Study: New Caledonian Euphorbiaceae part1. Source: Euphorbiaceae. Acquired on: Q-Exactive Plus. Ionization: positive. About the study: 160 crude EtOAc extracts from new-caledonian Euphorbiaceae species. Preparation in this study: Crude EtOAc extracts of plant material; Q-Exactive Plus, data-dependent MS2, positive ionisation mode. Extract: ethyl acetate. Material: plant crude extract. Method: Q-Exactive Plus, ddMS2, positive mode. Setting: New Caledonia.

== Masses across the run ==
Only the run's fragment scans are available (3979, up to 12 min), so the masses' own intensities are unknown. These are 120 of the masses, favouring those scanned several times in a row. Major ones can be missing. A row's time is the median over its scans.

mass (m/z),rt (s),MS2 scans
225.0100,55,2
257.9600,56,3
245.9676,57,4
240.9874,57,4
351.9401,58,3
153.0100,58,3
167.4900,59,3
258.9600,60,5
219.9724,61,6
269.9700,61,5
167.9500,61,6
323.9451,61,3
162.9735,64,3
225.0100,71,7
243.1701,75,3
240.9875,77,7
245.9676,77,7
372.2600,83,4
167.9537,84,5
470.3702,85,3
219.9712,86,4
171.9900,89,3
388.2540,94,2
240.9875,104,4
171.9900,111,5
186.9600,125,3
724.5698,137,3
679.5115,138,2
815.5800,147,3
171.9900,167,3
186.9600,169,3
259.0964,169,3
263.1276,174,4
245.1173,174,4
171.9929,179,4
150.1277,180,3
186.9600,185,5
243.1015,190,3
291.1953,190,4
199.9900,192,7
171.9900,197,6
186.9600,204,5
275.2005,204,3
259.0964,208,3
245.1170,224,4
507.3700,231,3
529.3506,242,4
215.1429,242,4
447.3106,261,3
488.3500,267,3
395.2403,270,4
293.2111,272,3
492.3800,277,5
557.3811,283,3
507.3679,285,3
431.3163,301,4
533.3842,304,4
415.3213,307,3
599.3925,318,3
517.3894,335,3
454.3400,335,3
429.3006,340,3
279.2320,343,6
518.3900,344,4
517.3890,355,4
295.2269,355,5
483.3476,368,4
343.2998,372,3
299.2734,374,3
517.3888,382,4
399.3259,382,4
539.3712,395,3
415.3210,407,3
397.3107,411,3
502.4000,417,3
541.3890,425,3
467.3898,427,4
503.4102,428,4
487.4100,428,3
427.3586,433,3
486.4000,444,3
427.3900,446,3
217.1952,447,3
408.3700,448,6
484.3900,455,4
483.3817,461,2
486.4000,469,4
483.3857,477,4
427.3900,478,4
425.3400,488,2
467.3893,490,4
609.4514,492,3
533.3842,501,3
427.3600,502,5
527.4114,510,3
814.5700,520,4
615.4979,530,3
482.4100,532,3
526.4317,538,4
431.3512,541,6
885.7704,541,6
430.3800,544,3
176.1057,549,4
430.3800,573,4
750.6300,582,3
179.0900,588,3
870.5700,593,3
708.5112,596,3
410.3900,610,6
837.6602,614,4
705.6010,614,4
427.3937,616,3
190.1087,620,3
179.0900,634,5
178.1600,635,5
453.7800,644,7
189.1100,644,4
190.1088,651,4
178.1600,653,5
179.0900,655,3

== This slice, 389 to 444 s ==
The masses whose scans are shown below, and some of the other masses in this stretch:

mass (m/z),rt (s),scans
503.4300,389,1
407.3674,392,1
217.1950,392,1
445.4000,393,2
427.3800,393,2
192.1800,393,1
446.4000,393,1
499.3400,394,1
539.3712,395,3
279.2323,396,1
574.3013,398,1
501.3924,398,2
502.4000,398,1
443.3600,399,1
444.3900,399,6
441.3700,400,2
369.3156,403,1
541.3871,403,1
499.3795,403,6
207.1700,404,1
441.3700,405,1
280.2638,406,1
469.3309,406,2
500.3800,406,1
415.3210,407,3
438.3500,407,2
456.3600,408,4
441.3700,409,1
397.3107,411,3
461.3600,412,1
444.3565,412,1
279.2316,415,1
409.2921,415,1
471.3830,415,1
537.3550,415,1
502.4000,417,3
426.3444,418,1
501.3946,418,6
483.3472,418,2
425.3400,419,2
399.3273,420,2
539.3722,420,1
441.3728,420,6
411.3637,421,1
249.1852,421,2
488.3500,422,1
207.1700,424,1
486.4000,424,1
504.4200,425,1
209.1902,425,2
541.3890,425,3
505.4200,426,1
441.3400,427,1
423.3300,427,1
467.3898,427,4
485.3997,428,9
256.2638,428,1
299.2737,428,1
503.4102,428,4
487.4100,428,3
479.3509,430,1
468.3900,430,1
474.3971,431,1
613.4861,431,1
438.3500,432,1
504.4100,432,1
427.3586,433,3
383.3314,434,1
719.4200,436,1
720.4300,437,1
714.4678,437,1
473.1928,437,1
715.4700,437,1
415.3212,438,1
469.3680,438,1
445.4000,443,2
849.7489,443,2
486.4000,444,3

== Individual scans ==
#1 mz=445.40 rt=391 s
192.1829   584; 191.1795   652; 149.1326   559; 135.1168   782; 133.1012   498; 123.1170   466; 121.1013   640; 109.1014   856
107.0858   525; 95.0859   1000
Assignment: By mass alone: 109.1014 C8H13+, 107.0858 C8H11+, 95.0859 C7H11+. No formula scored well. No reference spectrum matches.

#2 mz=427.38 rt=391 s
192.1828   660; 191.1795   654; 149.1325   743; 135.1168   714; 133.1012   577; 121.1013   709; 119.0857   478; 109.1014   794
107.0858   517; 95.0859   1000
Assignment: By mass alone: 119.0857 C9H11+, 109.1014 C8H13+, 107.0858 C8H11+, 95.0859 C7H11+. No formula scored well. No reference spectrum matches.

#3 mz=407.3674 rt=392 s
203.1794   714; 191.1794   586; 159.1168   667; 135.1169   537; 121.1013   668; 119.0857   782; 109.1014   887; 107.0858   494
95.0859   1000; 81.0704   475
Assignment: By mass alone: 119.0857 C9H11+, 109.1014 C8H13+, 107.0858 C8H11+, 95.0859 C7H11+, 81.0704 C6H9+. No formula scored well. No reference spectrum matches.

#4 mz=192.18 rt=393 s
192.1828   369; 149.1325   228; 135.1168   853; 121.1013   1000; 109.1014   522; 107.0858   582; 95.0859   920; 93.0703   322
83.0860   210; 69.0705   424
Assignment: No formula scored well. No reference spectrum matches.

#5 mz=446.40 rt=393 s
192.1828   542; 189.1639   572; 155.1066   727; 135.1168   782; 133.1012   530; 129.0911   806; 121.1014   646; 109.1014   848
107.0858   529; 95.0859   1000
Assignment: By mass alone: 129.0911 C7H13O2+, 109.1014 C8H13+, 107.0858 C8H11+, 95.0859 C7H11+. No formula scored well. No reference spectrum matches.

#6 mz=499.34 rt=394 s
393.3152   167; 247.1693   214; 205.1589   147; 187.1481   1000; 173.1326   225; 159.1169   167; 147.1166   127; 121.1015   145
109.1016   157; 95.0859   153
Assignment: By mass alone: 109.1016 C8H13+, 95.0859 C7H11+. No formula scored well. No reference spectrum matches.

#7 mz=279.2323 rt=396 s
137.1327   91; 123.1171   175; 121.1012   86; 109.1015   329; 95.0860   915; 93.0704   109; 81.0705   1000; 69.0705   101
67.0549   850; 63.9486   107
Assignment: Lipid FA 18:3 (C18H30O2, [M+H]+), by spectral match. Belongs to fatty acid.
Peak formulas, by exact mass:
- 137.1327 C10H17+
- 109.1015 C8H13+
- 95.0860 C7H11+
- 93.0704 C7H9+
- 81.0705 C6H9+
- 69.0705 C5H9+
- 67.0549 C5H7+

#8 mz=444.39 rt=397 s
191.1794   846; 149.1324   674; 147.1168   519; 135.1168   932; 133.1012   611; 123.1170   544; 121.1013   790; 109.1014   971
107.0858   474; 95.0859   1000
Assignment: By mass alone: 109.1014 C8H13+, 107.0858 C8H11+, 95.0859 C7H11+. No formula scored well. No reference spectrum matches.

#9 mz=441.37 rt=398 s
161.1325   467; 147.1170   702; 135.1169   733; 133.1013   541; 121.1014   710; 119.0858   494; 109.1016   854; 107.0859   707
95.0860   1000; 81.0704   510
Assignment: [M+H]+ of 22-Hydoxy-2-hopen-1-one (C30H48O2); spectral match. CC(C)(O)C1CCC2(C)C1CCC1(C)C2CCC2C3(C)C(=O)C=CC(C)(C)C3CCC21C Alternative with the same formula: Soyaspongenol C (CC1(C)C=CC2(C)CCC3(C)C(=CCC4C5(C)CCC(O)C(C)(CO)C5CCC43C)C2C1).
Peak formulas, by exact mass:
- 119.0858 C9H11+
- 109.1016 C8H13+
- 107.0859 C8H11+
- 95.0860 C7H11+
- 81.0704 C6H9+

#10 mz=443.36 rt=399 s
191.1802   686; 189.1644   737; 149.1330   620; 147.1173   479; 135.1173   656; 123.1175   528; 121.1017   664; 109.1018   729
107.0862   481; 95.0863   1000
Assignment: By mass alone: 109.1018 C8H13+, 107.0862 C8H11+, 95.0863 C7H11+. No formula scored well. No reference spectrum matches.

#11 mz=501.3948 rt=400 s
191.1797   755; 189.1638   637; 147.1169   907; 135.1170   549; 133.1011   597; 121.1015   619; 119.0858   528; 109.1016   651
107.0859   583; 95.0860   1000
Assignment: C32H52O4, [M+H]+: CC(=O)OC(C)(C)C1CCC(C)(C2CCC3(C)C2CCC2C4(C)CCC(=O)C(C)(C)C4CCC23C)O1 or an isomer (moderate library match). Class: Steroids and steroid derivatives.
Peak formulas, by exact mass:
- 119.0858 C9H11+
- 109.1016 C8H13+
- 107.0859 C8H11+
- 95.0860 C7H11+

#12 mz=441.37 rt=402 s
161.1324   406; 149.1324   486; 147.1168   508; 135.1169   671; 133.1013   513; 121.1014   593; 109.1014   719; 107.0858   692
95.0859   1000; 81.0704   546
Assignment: [M+H]+, C30H48O2, CC(C)(O)C1CCC2(C)C1CCC1(C)C2CCC2C3(C)C(=O)C=CC(C)(C)C3CCC21C, 22-Hydoxy-2-hopen-1-one [level 2] The isomer Soyaspongenol C (CC1(C)C=CC2(C)CCC3(C)C(=CCC4C5(C)CCC(O)C(C)(CO)C5CCC43C)C2C1) fits about as well.
Peak formulas, by exact mass:
- 109.1014 C8H13+
- 107.0858 C8H11+
- 95.0859 C7H11+
- 81.0704 C6H9+

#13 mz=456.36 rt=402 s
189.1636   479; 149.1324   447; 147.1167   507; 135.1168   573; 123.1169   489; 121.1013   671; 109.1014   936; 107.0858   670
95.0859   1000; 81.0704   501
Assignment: By mass alone: 109.1014 C8H13+, 107.0858 C8H11+, 95.0859 C7H11+, 81.0704 C6H9+. No formula scored well. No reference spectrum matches.

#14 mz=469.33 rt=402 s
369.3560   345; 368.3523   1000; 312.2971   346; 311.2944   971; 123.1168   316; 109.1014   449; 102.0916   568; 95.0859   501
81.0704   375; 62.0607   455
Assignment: By mass alone: 109.1014 C8H13+, 102.0916 C5H12NO+, 95.0859 C7H11+, 81.0704 C6H9+, 62.0607 C2H8NO+. No formula scored well. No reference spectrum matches.

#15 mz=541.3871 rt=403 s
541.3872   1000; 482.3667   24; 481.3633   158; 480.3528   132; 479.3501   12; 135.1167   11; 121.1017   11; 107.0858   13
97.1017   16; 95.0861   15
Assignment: By mass alone: 107.0858 C8H11+, 97.1017 C7H13+, 95.0861 C7H11+. No formula scored well. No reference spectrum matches.

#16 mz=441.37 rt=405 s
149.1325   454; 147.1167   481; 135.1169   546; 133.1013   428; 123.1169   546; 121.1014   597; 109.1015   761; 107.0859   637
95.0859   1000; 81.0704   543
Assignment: C30H48O2, seen as [M+H]+. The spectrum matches 22-Hydoxy-2-hopen-1-one, CC(C)(O)C1CCC2(C)C1CCC1(C)C2CCC2C3(C)C(=O)C=CC(C)(C)C3CCC21C (MSI level 2).
Peak formulas, by exact mass:
- 109.1015 C8H13+
- 107.0859 C8H11+
- 95.0859 C7H11+
- 81.0704 C6H9+

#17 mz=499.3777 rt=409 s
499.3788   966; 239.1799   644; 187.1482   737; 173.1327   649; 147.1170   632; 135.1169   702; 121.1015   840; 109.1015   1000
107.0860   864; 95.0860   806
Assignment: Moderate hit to 2a-Acetoxy-3,22-stictandione, CC(=O)OC1CC2(C)C(CCC3(C)C2CCC2C4(C)CCC(C)(C)C(=O)C4CCC23C)C(C)(C)C1=O; C32H50O4 as [M+H]+. The formula is firmer than the structure.
Peak formulas, by exact mass:
- 499.3788 C32H51O4+ precursor
- 109.1015 C8H13+
- 107.0860 C8H11+
- 95.0860 C7H11+

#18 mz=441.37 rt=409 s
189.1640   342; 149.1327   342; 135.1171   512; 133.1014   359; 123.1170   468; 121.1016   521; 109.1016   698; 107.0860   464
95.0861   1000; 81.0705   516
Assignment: Formula C30H48O2, ion [M+H]+. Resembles 22-Hydoxy-2-hopen-1-one (CC(C)(O)C1CCC2(C)C1CCC1(C)C2CCC2C3(C)C(=O)C=CC(C)(C)C3CCC21C) but not peak for peak; possibly an isomer.
Peak formulas, by exact mass:
- 109.1016 C8H13+
- 107.0860 C8H11+
- 95.0861 C7H11+
- 81.0705 C6H9+

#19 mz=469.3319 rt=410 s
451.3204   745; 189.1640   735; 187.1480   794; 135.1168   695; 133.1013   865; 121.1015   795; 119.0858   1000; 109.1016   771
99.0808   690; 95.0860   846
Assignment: [M+H]+ of C30H44O4; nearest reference CC1(C(=O)O)CCC2(C)CCC3(C)C(=C2C1)CC(=O)C1C2(C)CCC(=O)C(C)(C)C2CCC13C, or a close isomer.
Peak formulas, by exact mass:
- 451.3204 C30H43O3+ (H2O lost)
- 119.0858 C9H11+
- 109.1016 C8H13+
- 95.0860 C7H11+

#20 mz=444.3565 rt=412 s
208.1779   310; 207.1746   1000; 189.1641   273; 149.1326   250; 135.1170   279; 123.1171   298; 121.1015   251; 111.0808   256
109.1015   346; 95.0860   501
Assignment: By mass alone: 111.0808 C7H11O+, 109.1015 C8H13+, 95.0860 C7H11+. No formula scored well. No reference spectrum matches.

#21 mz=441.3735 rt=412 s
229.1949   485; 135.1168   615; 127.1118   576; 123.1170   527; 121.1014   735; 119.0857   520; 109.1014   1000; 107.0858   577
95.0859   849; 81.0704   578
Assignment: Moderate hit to 22-Hydoxy-2-hopen-1-one, CC(C)(O)C1CCC2(C)C1CCC1(C)C2CCC2C3(C)C(=O)C=CC(C)(C)C3CCC21C; C30H48O2 as [M+H]+. The formula is firmer than the structure. Ambiguous: Soyaspongenol C (CC1(C)C=CC2(C)CCC3(C)C(=CCC4C5(C)CCC(O)C(C)(CO)C5CCC43C)C2C1) fits too.
Peak formulas, by exact mass:
- 119.0857 C9H11+
- 109.1014 C8H13+
- 107.0858 C8H11+
- 95.0859 C7H11+
- 81.0704 C6H9+

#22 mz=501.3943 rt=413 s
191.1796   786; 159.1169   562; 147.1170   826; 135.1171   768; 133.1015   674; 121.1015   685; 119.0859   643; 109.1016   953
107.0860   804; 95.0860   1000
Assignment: C32H52O4, [M+H]+: CC(C)(OC(C)=O)C1CCC(C)(C2CCC3(C)C2CCC2C4(C)CCC(=O)C(C)(C)C4CCC23C)O1 or an isomer (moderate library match). (Lipids and lipid-like molecules > Steroids and steroid derivatives).
Peak formulas, by exact mass:
- 119.0859 C9H11+
- 109.1016 C8H13+
- 107.0860 C8H11+
- 95.0860 C7H11+

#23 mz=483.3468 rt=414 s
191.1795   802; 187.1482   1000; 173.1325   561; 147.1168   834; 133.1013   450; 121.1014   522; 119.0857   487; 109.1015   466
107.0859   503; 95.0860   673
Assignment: [M+H]+ of C31H46O4; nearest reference C1CC2(C)C(=CC(=O)C3C4(C)CCC(=O)C(C)(C)C4CCC32C)C2CC(C)(C(=O)OC)CCC12C, or a close isomer. Could also be COC(=O)C1(C)CCC2(C)CCC3(C)C(=C2C1)CC(=O)C1C2(C)CCC(=O)C(C)(C)C2CCC13C. (Lipids and lipid-like molecules / Prenol lipids).
Peak formulas, by exact mass:
- 119.0857 C9H11+
- 109.1015 C8H13+
- 107.0859 C8H11+
- 95.0860 C7H11+

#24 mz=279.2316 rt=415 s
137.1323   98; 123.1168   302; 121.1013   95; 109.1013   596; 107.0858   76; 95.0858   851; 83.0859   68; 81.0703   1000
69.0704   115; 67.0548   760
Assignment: [M+H-H2O]+ of FA 18:2;O, C18H32O3; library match, given at the level the spectrum supports. (fatty acid).
Peak formulas, by exact mass:
- 137.1323 C10H17+
- 109.1013 C8H13+
- 107.0858 C8H11+
- 95.0858 C7H11+
- 83.0859 C6H11+
- 81.0703 C6H9+
- 69.0704 C5H9+
- 67.0548 C5H7+

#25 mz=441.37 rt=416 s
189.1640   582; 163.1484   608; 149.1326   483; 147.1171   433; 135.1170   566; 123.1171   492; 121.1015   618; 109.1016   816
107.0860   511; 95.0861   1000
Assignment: 22-Hydoxy-2-hopen-1-one, C30H48O2, [M+H]+, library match (level 2). SMILES CC(C)(O)C1CCC2(C)C1CCC1(C)C2CCC2C3(C)C(=O)C=CC(C)(C)C3CCC21C.
Peak formulas, by exact mass:
- 163.1484 C12H19+
- 109.1016 C8H13+
- 107.0860 C8H11+
- 95.0861 C7H11+

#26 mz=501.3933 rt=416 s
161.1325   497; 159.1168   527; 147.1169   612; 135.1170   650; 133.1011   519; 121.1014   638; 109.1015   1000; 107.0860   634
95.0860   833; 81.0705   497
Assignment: Level 3: C32H52O4 | [M+H]+ | CC(=O)OC(C)(C)C1CCC(C)(C2CCC3(C)C2CCC2C4(C)CCC(=O)C(C)(C)C4CCC23C)O1 or isomer. (Lipids and lipid-like molecules / Steroids and steroid derivatives).
Peak formulas, by exact mass:
- 109.1015 C8H13+
- 107.0860 C8H11+
- 95.0860 C7H11+
- 81.0705 C6H9+

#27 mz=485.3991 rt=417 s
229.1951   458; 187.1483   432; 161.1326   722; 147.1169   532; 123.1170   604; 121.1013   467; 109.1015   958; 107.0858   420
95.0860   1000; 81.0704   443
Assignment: Level 3: C32H52O3 | [M+H]+ | 4,5,9,9,13,20,20-heptamethyl-24-oxahexacyclo[17.3.2.0<1,18>.0<4,17>.0<5,14>.0< 8,13>]tetracos-10-yl acetate or isomer | CC(=O)OC1CCC2(C)C(CCC3(C)C2CCC2C4C5OCC4(CCC5(C)C)CCC23C)C1(C)C. Class: Lipids and lipid-like molecules / Prenol lipids.
Peak formulas, by exact mass:
- 109.1015 C8H13+
- 107.0858 C8H11+
- 95.0860 C7H11+
- 81.0704 C6H9+

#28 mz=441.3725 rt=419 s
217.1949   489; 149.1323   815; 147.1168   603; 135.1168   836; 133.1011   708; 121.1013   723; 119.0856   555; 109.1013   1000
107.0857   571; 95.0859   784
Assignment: 22-Hydoxy-2-hopen-1-one, C30H48O2, [M+H]+, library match (level 2). SMILES CC(C)(O)C1CCC2(C)C1CCC1(C)C2CCC2C3(C)C(=O)C=CC(C)(C)C3CCC21C.
Peak formulas, by exact mass:
- 217.1949 C16H25+
- 119.0856 C9H11+
- 109.1013 C8H13+
- 107.0857 C8H11+
- 95.0859 C7H11+

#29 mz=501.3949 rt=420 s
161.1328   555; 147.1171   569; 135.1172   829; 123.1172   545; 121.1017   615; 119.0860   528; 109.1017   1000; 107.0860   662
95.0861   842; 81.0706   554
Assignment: [M+H]+ of C32H52O4; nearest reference CC(=O)OC(C)(C)C1CCC(C)(C2CCC3(C)C2CCC2C4(C)CCC(=O)C(C)(C)C4CCC23C)O1, or a close isomer. (Lipids and lipid-like molecules > Steroids and steroid derivatives).
Peak formulas, by exact mass:
- 119.0860 C9H11+
- 109.1017 C8H13+
- 107.0860 C8H11+
- 95.0861 C7H11+
- 81.0706 C6H9+

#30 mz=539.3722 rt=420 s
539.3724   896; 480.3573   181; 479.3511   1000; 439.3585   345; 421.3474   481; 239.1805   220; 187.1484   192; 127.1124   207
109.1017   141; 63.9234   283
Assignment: By mass alone: 127.1124 C8H15O+, 109.1017 C8H13+. No formula scored well. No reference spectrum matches.

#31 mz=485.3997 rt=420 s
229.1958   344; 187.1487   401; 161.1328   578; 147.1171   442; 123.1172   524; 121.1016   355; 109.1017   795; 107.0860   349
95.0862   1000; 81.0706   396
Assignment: Level 3: C32H52O3 | [M+H]+ | 4,5,9,9,13,20,20-heptamethyl-24-oxahexacyclo[17.3.2.0<1,18>.0<4,17>.0<5,14>.0< 8,13>]tetracos-10-yl acetate or isomer | CC(=O)OC1CCC2(C)C(CCC3(C)C2CCC2C4C5OCC4(CCC5(C)C)CCC23C)C1(C)C. Class: Lipids and lipid-like molecules > Prenol lipids.
Peak formulas, by exact mass:
- 109.1017 C8H13+
- 107.0860 C8H11+
- 95.0862 C7H11+
- 81.0706 C6H9+

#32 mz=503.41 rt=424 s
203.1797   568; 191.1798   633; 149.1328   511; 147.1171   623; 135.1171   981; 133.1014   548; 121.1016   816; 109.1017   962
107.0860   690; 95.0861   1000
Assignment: [M+H]+ of C32H54O4; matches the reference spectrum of CC(=O)OC(C)(C)C1CCC(C)(C2CCC3(C)C2CCC2C4(C)CCC(O)C(C)(C)C4CCC23C)O1.
Peak formulas, by exact mass:
- 203.1797 C15H23+
- 191.1798 C14H23+
- 109.1017 C8H13+
- 107.0860 C8H11+
- 95.0861 C7H11+

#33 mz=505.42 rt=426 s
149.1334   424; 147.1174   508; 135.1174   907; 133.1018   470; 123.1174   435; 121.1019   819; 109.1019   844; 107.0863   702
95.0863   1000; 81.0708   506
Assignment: By mass alone: 109.1019 C8H13+, 107.0863 C8H11+, 95.0863 C7H11+, 81.0708 C6H9+. No formula scored well. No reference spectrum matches.

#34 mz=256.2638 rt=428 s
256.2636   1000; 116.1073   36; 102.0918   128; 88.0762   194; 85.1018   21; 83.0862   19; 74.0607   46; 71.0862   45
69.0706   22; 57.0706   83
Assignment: C16H33NO, seen as [M+H]+. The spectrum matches Palmitamide, CCCCCCCCCCCCCCCC(N)=O (MSI level 2). Shorthand FA 16:0 amide. Chain, branch and double-bond positions are not determined. Compound class: Fatty Acyls.
Peak formulas, by exact mass:
- 256.2636 C16H34NO+ precursor
- 116.1073 C6H14NO+
- 102.0918 C5H12NO+
- 88.0762 C4H10NO+
- 85.1018 C6H13+
- 83.0862 C6H11+
- 74.0607 C3H8NO+
- 71.0862 C5H11+
- 69.0706 C5H9+
- 57.0706 C4H9+

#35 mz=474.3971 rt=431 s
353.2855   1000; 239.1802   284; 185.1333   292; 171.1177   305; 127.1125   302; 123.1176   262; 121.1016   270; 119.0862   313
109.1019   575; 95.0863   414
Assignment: By mass alone: 171.1177 C13H15+, 127.1125 C8H15O+, 119.0862 C9H11+, 109.1019 C8H13+, 95.0863 C7H11+. No formula scored well. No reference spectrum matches.

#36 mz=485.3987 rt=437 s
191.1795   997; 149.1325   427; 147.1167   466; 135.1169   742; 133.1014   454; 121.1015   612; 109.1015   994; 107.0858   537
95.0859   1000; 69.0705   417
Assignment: 4,5,9,9,13,20,20-heptamethyl-24-oxahexacyclo[17.3.2.0<1,18>.0<4,17>.0<5,14>.0< 8,13>]tetracos-10-yl acetate, C32H52O3, [M+H]+, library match (level 2). SMILES CC(=O)OC1CCC2(C)C(CCC3(C)C2CCC2C4C5OCC4(CCC5(C)C)CCC23C)C1(C)C. Compound class: Lipids and lipid-like molecules > Prenol lipids.
Peak formulas, by exact mass:
- 191.1795 C14H23+
- 109.1015 C8H13+
- 107.0858 C8H11+
- 95.0859 C7H11+
- 69.0705 C5H9+

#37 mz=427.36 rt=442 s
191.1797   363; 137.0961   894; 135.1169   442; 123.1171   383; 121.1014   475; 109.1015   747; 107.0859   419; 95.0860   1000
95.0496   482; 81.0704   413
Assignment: Ion formula C25H48NO4+; adduct and structure open. What was isolated is the M+1 isotope of that ion.

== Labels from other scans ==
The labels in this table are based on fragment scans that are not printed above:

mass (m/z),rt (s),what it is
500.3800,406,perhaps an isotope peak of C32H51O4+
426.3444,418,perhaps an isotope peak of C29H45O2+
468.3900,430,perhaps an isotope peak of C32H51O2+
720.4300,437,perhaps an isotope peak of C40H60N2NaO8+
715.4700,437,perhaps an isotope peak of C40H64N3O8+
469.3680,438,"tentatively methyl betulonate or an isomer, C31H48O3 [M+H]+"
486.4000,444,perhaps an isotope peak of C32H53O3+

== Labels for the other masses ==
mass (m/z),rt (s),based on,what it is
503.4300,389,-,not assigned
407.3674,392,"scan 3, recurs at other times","not assigned (perhaps background, or a peak's tail)"
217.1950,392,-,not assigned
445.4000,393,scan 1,not assigned
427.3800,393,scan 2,not assigned
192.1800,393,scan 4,not assigned
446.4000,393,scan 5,not assigned
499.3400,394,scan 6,not assigned
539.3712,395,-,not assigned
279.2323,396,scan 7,"putatively FA 18:3, C18H30O2 [M+H]+"
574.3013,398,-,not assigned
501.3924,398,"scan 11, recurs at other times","tentatively CC(=O)OC(C)(C)C1CCC(C)(C2CCC3(C)C2CCC2C4(C)CCC(=O)C(C)(C)C4CCC23C)O1 or an isomer, C32H52O4 [M+H]+ (perhaps background, or a peak's tail)"
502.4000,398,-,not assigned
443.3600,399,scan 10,not assigned
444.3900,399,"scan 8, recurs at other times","not assigned (perhaps background, or a peak's tail)"
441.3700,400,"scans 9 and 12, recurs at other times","putatively 22-Hydoxy-2-hopen-1-one or an isomer, C30H48O2 [M+H]+ (perhaps background, or a peak's tail)"
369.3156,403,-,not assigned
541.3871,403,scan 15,not assigned
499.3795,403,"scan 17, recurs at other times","tentatively 2a-Acetoxy-3,22-stictandione or an isomer, C32H50O4 [M+H]+ (perhaps background, or a peak's tail)"
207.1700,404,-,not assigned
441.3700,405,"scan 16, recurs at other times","putatively 22-Hydoxy-2-hopen-1-one, C30H48O2 [M+H]+ (perhaps background, or a peak's tail)"
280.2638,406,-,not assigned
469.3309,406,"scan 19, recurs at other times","tentatively CC1(C(=O)O)CCC2(C)CCC3(C)C(=C2C1)CC(=O)C1C2(C)CCC(=O)C(C)(C)C2CCC13C or an isomer, C30H44O4 [M+H]+ (perhaps background, or a peak's tail)"
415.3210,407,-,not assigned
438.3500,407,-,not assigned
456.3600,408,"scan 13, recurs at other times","not assigned (perhaps background, or a peak's tail)"
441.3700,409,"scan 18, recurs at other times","tentatively 22-Hydoxy-2-hopen-1-one or an isomer, C30H48O2 [M+H]+ (perhaps background, or a peak's tail)"
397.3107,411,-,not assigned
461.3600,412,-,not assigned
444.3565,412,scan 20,not assigned
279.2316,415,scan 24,"putatively FA 18:2;O, C18H32O3 [M+H-H2O]+"
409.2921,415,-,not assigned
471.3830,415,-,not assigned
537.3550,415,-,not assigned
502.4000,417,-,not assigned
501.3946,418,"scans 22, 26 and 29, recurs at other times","tentatively CC(=O)OC(C)(C)C1CCC(C)(C2CCC3(C)C2CCC2C4(C)CCC(=O)C(C)(C)C4CCC23C)O1 or an isomer, C32H52O4 [M+H]+ (perhaps background, or a peak's tail)"
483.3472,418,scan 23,"tentatively COC(=O)C1(C)CCC2(C)CCC3(C)C(=CC(=O)C4C5(C)CCC(=O)C(C)(C)C5CCC43C)C2C1 or an isomer, C31H46O4 [M+H]+"
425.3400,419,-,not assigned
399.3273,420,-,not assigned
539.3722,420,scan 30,not assigned
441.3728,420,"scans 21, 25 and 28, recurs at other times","putatively 22-Hydoxy-2-hopen-1-one, C30H48O2 [M+H]+ (perhaps background, or a peak's tail)"
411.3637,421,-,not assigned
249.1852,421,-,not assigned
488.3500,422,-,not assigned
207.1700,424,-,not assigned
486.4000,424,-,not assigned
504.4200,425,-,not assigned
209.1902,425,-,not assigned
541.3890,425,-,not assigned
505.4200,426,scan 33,not assigned
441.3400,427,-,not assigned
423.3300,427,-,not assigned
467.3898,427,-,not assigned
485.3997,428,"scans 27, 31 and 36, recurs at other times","putatively 4,5,9,9,13,20,20-heptamethyl-24-oxahexacyclo[17.3.2.0<1,18>.0<4,17>.0<5,14>.0< 8,13>]tetracos-10-yl acetate, C32H52O3 [M+H]+ (perhaps background, or a peak's tail)"
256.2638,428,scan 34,"putatively Palmitamide or an isomer, C16H33NO [M+H]+, usually a lab contaminant"
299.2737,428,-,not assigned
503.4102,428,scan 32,"putatively CC(=O)OC(C)(C)C1CCC(C)(C2CCC3(C)C2CCC2C4(C)CCC(O)C(C)(C)C4CCC23C)O1, C32H54O4 [M+H]+"
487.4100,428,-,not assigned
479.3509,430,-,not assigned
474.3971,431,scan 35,not assigned
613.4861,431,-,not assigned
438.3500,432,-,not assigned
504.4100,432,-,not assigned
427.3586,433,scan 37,perhaps an isotope peak of C25H48NO4+
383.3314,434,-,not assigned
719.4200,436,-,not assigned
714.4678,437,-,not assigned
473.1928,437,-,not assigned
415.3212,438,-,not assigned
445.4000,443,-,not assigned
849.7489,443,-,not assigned